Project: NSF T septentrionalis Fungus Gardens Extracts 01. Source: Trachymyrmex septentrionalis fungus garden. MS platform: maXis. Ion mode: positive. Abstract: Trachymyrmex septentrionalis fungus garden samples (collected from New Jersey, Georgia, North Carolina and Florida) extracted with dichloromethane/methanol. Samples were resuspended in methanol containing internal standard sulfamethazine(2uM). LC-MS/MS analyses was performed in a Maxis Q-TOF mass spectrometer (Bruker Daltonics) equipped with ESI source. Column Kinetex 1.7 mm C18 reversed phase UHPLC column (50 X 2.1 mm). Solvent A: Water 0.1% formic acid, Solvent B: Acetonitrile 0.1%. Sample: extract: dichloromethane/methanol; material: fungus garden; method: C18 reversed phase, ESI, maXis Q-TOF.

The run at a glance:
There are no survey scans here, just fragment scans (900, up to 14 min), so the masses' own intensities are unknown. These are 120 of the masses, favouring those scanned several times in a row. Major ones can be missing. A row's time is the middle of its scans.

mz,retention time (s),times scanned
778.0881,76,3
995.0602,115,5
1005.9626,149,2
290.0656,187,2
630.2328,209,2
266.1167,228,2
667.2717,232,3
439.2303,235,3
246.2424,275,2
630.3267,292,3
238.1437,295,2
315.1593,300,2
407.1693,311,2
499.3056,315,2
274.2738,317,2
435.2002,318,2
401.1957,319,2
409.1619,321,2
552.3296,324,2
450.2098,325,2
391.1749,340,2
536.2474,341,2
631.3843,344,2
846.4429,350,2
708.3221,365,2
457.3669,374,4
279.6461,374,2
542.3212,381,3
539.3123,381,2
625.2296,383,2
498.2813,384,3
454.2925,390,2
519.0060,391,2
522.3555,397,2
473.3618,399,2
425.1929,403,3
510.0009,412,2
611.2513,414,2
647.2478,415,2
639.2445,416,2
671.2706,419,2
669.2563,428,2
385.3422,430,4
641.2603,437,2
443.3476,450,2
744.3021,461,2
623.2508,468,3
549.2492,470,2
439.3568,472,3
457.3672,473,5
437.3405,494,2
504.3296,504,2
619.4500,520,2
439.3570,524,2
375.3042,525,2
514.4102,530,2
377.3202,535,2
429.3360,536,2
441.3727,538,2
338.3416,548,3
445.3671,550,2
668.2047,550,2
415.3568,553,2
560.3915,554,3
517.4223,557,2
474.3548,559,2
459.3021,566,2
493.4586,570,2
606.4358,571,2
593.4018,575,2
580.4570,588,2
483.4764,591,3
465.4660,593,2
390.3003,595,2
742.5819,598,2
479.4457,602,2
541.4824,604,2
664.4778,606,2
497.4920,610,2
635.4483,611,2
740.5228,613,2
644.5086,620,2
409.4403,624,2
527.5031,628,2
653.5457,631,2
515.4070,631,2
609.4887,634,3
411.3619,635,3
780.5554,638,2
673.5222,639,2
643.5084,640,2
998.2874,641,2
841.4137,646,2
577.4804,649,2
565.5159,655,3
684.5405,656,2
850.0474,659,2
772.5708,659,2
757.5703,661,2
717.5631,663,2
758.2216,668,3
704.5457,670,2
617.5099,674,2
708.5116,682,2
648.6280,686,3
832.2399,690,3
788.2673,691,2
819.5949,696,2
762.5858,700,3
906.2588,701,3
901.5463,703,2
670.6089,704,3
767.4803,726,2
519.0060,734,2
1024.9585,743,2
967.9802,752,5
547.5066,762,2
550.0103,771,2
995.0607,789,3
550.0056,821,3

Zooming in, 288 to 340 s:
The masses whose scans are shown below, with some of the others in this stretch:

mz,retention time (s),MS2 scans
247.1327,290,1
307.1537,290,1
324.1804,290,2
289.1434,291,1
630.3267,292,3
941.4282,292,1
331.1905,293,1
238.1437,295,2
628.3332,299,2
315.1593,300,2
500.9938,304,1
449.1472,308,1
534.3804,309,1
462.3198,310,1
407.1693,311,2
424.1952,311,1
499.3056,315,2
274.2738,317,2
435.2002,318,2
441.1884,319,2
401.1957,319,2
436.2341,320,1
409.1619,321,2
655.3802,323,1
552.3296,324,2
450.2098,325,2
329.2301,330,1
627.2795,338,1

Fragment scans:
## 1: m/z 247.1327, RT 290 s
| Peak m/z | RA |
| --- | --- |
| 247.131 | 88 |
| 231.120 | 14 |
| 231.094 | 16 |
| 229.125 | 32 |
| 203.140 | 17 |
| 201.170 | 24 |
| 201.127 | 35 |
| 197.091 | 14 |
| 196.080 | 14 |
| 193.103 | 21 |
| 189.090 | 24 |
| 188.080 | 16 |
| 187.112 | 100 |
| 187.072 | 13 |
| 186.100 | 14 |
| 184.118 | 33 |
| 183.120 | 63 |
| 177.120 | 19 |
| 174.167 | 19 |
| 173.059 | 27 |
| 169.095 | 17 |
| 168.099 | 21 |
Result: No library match. No confident formula. Losses from the precursor: CH2O2 to 201.127, C2H4O2 to 187.112.

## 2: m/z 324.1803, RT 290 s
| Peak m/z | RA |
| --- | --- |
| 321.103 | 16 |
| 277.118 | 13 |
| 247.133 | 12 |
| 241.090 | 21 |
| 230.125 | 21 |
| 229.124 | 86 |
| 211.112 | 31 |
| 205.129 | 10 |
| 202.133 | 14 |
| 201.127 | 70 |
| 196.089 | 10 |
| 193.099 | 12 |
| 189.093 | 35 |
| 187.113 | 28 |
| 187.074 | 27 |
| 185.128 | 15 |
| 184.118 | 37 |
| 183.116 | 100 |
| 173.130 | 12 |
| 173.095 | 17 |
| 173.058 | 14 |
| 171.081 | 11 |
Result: Composition C17H26NO5+; not identified further. This scan alone may not settle the call.

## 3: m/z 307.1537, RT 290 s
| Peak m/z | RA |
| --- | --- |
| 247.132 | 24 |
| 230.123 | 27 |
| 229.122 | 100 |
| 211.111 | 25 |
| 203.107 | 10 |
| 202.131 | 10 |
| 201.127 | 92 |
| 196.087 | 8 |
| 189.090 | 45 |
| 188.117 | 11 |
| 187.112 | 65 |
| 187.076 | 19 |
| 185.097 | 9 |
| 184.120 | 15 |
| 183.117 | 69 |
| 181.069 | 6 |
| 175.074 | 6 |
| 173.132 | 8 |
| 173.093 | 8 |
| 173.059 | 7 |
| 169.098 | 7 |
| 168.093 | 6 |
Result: Likely formula C17H22O5 ([M+H]+, ion C17H23O5+). Estimated probability 0.97. Class: Prenol lipids.
Annotated peaks:
  173.059 C11H9O2+ loss of C6H14O3
  173.132 C13H17+ loss of C4H6O5
  175.074 C11H11O2+ loss of C6H12O3
  183.117 C14H15+ loss of C3H8O5
  185.097 C13H13O+ loss of C4H10O4
  187.076 C12H11O2+ loss of C5H12O3
  187.112 C13H15O+ loss of C4H8O4
  189.090 C12H13O2+ loss of C5H10O3
  201.127 C14H17O+ loss of C3H6O4
  203.107 C13H15O2+ loss of C4H8O3
  211.111 C15H15O+
  229.122 C15H17O2+ loss of C2H6O3
  247.132 C15H19O3+ loss of C2H4O2

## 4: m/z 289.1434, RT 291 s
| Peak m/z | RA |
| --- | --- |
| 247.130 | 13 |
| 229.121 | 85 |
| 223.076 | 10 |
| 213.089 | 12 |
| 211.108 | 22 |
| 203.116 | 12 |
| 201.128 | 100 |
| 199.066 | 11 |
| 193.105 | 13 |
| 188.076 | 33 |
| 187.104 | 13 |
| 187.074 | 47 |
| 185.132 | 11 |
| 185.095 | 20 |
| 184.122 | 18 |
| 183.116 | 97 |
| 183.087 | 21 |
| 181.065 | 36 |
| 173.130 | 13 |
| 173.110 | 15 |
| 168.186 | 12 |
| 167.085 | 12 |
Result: Comes out with scan 3, and together they fit one molecule, C17H22O5, as [M+H]+ there and [M+H-H2O]+ here. The ion is then C17H21O4+.

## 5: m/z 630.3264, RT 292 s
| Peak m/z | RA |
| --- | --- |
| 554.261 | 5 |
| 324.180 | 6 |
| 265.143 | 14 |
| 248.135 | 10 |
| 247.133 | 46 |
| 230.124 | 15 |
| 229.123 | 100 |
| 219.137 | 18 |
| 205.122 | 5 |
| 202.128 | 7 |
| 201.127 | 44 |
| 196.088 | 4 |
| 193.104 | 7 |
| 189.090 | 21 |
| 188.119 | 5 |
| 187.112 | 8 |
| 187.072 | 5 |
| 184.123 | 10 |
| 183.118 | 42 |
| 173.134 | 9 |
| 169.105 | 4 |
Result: Comes out with scan 3, and together they fit one molecule, C17H22O5, as [M+H]+ there and [2M+NH4]+ here. So this ion is probably C34H48NO10+.
Annotated peaks:
  187.112 C13H15O+
  189.090 C12H13O2+
  201.127 C14H17O+
  205.122 C13H17O2+
  219.137 C14H19O2+
  229.123 C15H17O2+
  247.133 C15H19O3+
  265.143 C15H21O4+
  324.180 C17H26NO5+

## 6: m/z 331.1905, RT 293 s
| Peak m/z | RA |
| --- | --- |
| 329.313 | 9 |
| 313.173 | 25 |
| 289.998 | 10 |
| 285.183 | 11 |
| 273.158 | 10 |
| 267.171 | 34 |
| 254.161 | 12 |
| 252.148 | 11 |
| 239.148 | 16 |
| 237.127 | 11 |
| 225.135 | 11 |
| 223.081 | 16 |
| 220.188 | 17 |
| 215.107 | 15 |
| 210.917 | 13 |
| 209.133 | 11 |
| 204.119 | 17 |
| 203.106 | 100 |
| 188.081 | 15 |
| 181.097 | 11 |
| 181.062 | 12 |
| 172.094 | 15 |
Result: Likely formula C20H26O4 ([M+H]+, ion C20H27O4+). Much of the strong signal is not assigned to this ion.

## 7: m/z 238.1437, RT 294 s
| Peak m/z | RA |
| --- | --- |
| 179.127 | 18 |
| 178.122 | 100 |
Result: Likely formula C13H19NO3 ([M+H]+, ion C13H20NO3+). Estimated probability 0.85.
Annotated peaks:
  178.122 C11H16NO+ loss of C2H4O2

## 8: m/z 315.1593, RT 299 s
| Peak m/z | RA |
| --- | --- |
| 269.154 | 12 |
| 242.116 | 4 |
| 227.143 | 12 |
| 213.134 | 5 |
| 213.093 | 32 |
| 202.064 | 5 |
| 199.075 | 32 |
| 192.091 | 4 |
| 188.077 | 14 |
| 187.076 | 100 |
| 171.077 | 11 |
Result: Likely formula C19H22O4 ([M+H]+, ion C19H23O4+). This scan alone may not settle the call. Estimated probability 0.77.
Annotated peaks:
  187.076 C12H11O2+ loss of C7H12O2
  199.075 C13H11O2+ loss of C6H12O2
  227.143 C16H19O+ loss of C3H4O3
  269.154 C18H21O2+ loss of CH2O2

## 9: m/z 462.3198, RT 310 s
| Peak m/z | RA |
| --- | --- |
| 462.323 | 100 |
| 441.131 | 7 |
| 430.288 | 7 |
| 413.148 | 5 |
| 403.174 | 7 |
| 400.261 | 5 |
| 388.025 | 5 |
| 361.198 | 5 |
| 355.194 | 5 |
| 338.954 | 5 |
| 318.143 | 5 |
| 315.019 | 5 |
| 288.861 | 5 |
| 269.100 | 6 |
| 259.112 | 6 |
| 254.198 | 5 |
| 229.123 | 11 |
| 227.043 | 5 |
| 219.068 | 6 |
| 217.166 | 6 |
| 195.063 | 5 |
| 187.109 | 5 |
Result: Tentative composition C27H44NO5+. This scan alone may not settle the call.

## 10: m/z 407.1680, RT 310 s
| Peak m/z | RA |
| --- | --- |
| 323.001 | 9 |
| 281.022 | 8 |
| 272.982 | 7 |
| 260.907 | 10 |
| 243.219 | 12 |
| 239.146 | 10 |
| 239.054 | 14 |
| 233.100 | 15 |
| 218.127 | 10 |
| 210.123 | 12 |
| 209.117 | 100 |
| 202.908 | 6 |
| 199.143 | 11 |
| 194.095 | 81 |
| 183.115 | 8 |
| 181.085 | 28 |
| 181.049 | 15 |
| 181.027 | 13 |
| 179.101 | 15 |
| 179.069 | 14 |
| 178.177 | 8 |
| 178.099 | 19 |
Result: Tentative composition C21H27O8+. Another ion of the same compound would help confirm this.

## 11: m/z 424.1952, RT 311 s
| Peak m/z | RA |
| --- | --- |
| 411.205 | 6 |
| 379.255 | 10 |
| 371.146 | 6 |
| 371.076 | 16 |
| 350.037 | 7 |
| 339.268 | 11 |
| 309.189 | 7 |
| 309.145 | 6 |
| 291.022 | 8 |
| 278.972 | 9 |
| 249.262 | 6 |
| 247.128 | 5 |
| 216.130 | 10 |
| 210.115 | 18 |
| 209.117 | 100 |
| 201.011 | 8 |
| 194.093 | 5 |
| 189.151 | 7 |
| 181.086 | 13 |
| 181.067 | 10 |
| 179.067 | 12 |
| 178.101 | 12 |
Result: Composition C21H30NO8+; not identified further. Estimated probability 0.98.
Annotated peaks:
  181.086 C10H13O3+
  209.117 C12H17O3+

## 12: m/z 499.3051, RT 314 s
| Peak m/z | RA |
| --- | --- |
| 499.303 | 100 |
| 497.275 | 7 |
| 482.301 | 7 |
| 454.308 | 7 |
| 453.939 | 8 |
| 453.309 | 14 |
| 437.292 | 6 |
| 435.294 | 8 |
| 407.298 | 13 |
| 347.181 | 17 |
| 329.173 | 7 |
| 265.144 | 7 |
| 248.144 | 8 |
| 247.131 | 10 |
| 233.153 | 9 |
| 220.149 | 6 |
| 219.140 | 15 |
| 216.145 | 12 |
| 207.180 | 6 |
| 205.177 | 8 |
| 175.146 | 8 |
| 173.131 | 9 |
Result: Composition C30H43O6+; not identified further. This scan alone may not settle the call.

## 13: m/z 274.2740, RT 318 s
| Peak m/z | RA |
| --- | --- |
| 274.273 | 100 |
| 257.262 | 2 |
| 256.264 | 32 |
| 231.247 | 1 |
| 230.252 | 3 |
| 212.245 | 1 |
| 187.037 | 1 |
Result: Likely formula C16H35NO2 ([M+H]+, ion C16H36NO2+). This scan alone may not settle the call. Estimated probability 0.83.
Annotated peaks:
  256.264 C16H34NO+ loss of H2O
  274.273 precursor
Chance of each structure for C16H35NO2 [M+H]+:
  Lauryldiethanolamine, CCCCCCCCCCCCN(CCO)CCO, p=16%
  none of these, p=84%

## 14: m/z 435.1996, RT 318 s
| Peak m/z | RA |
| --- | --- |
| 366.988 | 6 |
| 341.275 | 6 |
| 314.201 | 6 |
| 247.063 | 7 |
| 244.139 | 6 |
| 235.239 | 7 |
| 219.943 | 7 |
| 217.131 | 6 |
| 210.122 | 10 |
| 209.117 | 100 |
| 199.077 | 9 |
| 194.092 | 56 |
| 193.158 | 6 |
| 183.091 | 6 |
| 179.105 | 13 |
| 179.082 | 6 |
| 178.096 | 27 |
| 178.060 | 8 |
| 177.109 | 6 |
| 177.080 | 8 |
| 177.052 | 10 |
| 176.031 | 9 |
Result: Tentative composition C23H31O8+. This scan alone may not settle the call.

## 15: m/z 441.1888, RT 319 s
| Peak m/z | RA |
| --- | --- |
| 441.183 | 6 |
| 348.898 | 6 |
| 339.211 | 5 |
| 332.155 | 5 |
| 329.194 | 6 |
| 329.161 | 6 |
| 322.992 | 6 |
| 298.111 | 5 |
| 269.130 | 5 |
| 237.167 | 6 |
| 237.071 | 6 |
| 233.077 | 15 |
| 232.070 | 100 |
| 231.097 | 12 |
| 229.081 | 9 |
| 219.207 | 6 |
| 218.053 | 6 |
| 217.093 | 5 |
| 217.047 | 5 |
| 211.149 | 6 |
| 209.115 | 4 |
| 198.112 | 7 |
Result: Tentative composition C23H30NaO7+. This scan alone may not settle the call. Estimated probability 0.82.
Annotated peaks:
  209.115 C10H18NaO3+
  217.047 C10H10NaO4+
  232.070 C11H13NaO4+•
  441.183 precursor
Chance of each structure for C23H30O7 [M+Na]+:
  COc1cc(CC(C)Oc2c(OC)cc(C=CCO)cc2OC)cc(OC)c1OC, p=14%
  none of these, p=86%

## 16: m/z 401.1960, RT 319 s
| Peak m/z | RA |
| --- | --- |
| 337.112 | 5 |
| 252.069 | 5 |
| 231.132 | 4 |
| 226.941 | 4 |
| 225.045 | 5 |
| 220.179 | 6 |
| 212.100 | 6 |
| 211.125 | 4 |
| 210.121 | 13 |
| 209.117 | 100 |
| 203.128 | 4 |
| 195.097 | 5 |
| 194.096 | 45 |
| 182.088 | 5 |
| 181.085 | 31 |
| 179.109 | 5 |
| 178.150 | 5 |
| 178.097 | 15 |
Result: Likely formula C23H28O6 ([M+H]+, ion C23H29O6+). This scan alone may not settle the call. Estimated probability 0.78.
Annotated peaks:
  181.085 C10H13O3+
  203.128 C10H19O4+ loss of C13H10O2
  209.117 C12H17O3+ loss of C11H12O3

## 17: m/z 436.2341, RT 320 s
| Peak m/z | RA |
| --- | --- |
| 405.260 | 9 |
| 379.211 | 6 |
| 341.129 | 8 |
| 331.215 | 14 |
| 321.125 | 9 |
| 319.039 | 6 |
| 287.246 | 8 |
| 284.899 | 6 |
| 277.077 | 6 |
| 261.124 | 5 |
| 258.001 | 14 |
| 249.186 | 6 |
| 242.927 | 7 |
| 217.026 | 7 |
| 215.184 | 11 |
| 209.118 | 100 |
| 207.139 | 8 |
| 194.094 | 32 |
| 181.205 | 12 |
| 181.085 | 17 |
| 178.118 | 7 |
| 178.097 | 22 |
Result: Tentative composition C23H34NO7+. Estimated probability 0.58.
Annotated peaks:
  181.085 C10H13O3+
  194.094 C11H14O3+•
  209.118 C12H17O3+
  249.186 C16H25O2+ loss of C7H9NO5
  331.215 C20H29NO3+•
  379.211 C21H31O6+ loss of C2H3NO

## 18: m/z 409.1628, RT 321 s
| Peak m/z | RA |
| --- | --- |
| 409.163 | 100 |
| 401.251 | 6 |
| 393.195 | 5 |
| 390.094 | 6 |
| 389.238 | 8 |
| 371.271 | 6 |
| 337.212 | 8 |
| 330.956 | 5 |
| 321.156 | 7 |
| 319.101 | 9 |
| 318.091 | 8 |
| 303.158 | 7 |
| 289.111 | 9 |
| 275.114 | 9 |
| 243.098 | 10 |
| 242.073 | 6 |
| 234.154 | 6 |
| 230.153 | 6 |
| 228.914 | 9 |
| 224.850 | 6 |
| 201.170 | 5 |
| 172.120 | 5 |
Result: Tentative composition C22H26NaO6+. This scan alone may not settle the call.

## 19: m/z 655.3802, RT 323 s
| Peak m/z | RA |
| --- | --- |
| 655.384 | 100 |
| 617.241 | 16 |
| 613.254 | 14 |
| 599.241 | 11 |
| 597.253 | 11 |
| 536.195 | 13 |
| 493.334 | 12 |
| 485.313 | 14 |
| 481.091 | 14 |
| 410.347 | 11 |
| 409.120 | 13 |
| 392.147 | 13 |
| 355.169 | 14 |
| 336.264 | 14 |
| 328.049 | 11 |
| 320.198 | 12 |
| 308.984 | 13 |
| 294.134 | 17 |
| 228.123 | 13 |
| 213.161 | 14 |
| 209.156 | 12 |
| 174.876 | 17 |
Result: Composition C36H56NaO9+; not identified further. This scan alone may not settle the call.

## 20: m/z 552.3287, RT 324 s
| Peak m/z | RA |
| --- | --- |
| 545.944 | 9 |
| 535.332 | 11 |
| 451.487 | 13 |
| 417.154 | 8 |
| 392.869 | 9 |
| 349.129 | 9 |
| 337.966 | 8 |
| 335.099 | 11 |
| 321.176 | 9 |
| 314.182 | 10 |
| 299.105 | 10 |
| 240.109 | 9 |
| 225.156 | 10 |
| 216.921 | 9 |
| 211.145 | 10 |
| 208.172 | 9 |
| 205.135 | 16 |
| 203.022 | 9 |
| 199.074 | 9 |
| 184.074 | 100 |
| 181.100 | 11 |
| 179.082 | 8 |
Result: Tentative composition C26H51NO9P+. Estimated probability 0.55.
Annotated peaks:
  181.100 C14H13+
  184.074 C5H15NO4P+
  211.145 C9H24O3P+

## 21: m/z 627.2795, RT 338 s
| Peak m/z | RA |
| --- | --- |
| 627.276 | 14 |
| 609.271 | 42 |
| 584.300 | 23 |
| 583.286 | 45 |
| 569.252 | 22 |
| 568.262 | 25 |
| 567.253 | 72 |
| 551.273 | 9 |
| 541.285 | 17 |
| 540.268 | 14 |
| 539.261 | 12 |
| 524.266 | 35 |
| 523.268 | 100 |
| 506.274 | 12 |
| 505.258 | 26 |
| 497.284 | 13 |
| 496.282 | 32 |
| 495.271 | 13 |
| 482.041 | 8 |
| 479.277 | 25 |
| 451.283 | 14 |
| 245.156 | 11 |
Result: Tentative composition C32H44NaO11+. This scan alone may not settle the call. Estimated probability 0.81.
Annotated peaks:
  495.271 C28H40NaO6+ loss of C4H4O5
  496.282 C30H40O6+•
  540.268 C29H41NaO8+•
  568.262 C30H41NaO9+•
  583.286 C31H44NaO9+ loss of CO2
  627.276 precursor

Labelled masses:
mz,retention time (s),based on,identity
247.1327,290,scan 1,unknown
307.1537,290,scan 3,probably C17H22O5 [M+H]+
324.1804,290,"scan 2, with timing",probably [M+NH4]+ of the molecule that gives 307.1537 (C17H22O5)
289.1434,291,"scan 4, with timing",probably [M+H-H2O]+ of the molecule that gives 307.1537 (C17H22O5)
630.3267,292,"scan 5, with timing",probably [2M+NH4]+ of the molecule that gives 307.1537 (C17H22O5)
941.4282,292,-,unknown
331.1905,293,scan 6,probably C20H26O4 [M+H]+ (the spectrum may be mixed)
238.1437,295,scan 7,probably C13H19NO3 [M+H]+
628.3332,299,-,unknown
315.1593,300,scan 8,probably C19H22O4 [M+H]+
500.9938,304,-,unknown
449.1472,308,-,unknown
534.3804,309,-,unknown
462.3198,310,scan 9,tentatively C27H44NO5+
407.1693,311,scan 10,tentatively C21H27O8+
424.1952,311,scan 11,C21H30NO8+
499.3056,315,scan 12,probably C30H43O6+
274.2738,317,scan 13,probably C16H35NO2 [M+H]+
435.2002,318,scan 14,tentatively C23H31O8+
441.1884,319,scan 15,tentatively C23H30NaO7+
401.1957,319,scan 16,probably C23H28O6 [M+H]+
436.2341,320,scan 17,tentatively C23H34NO7+
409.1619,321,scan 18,tentatively C22H26NaO6+
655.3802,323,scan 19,probably C36H56NaO9+
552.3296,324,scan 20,tentatively C26H51NO9P+
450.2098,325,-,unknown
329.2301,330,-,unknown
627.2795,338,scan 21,tentatively C32H44NaO11+

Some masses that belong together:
- At 290 s, 4 masses probably come from one molecule, C17H22O5: 307.1537 [M+H]+, 324.1804 [M+NH4]+, 289.1434 [M+H-H2O]+ and 630.3267 [2M+NH4]+.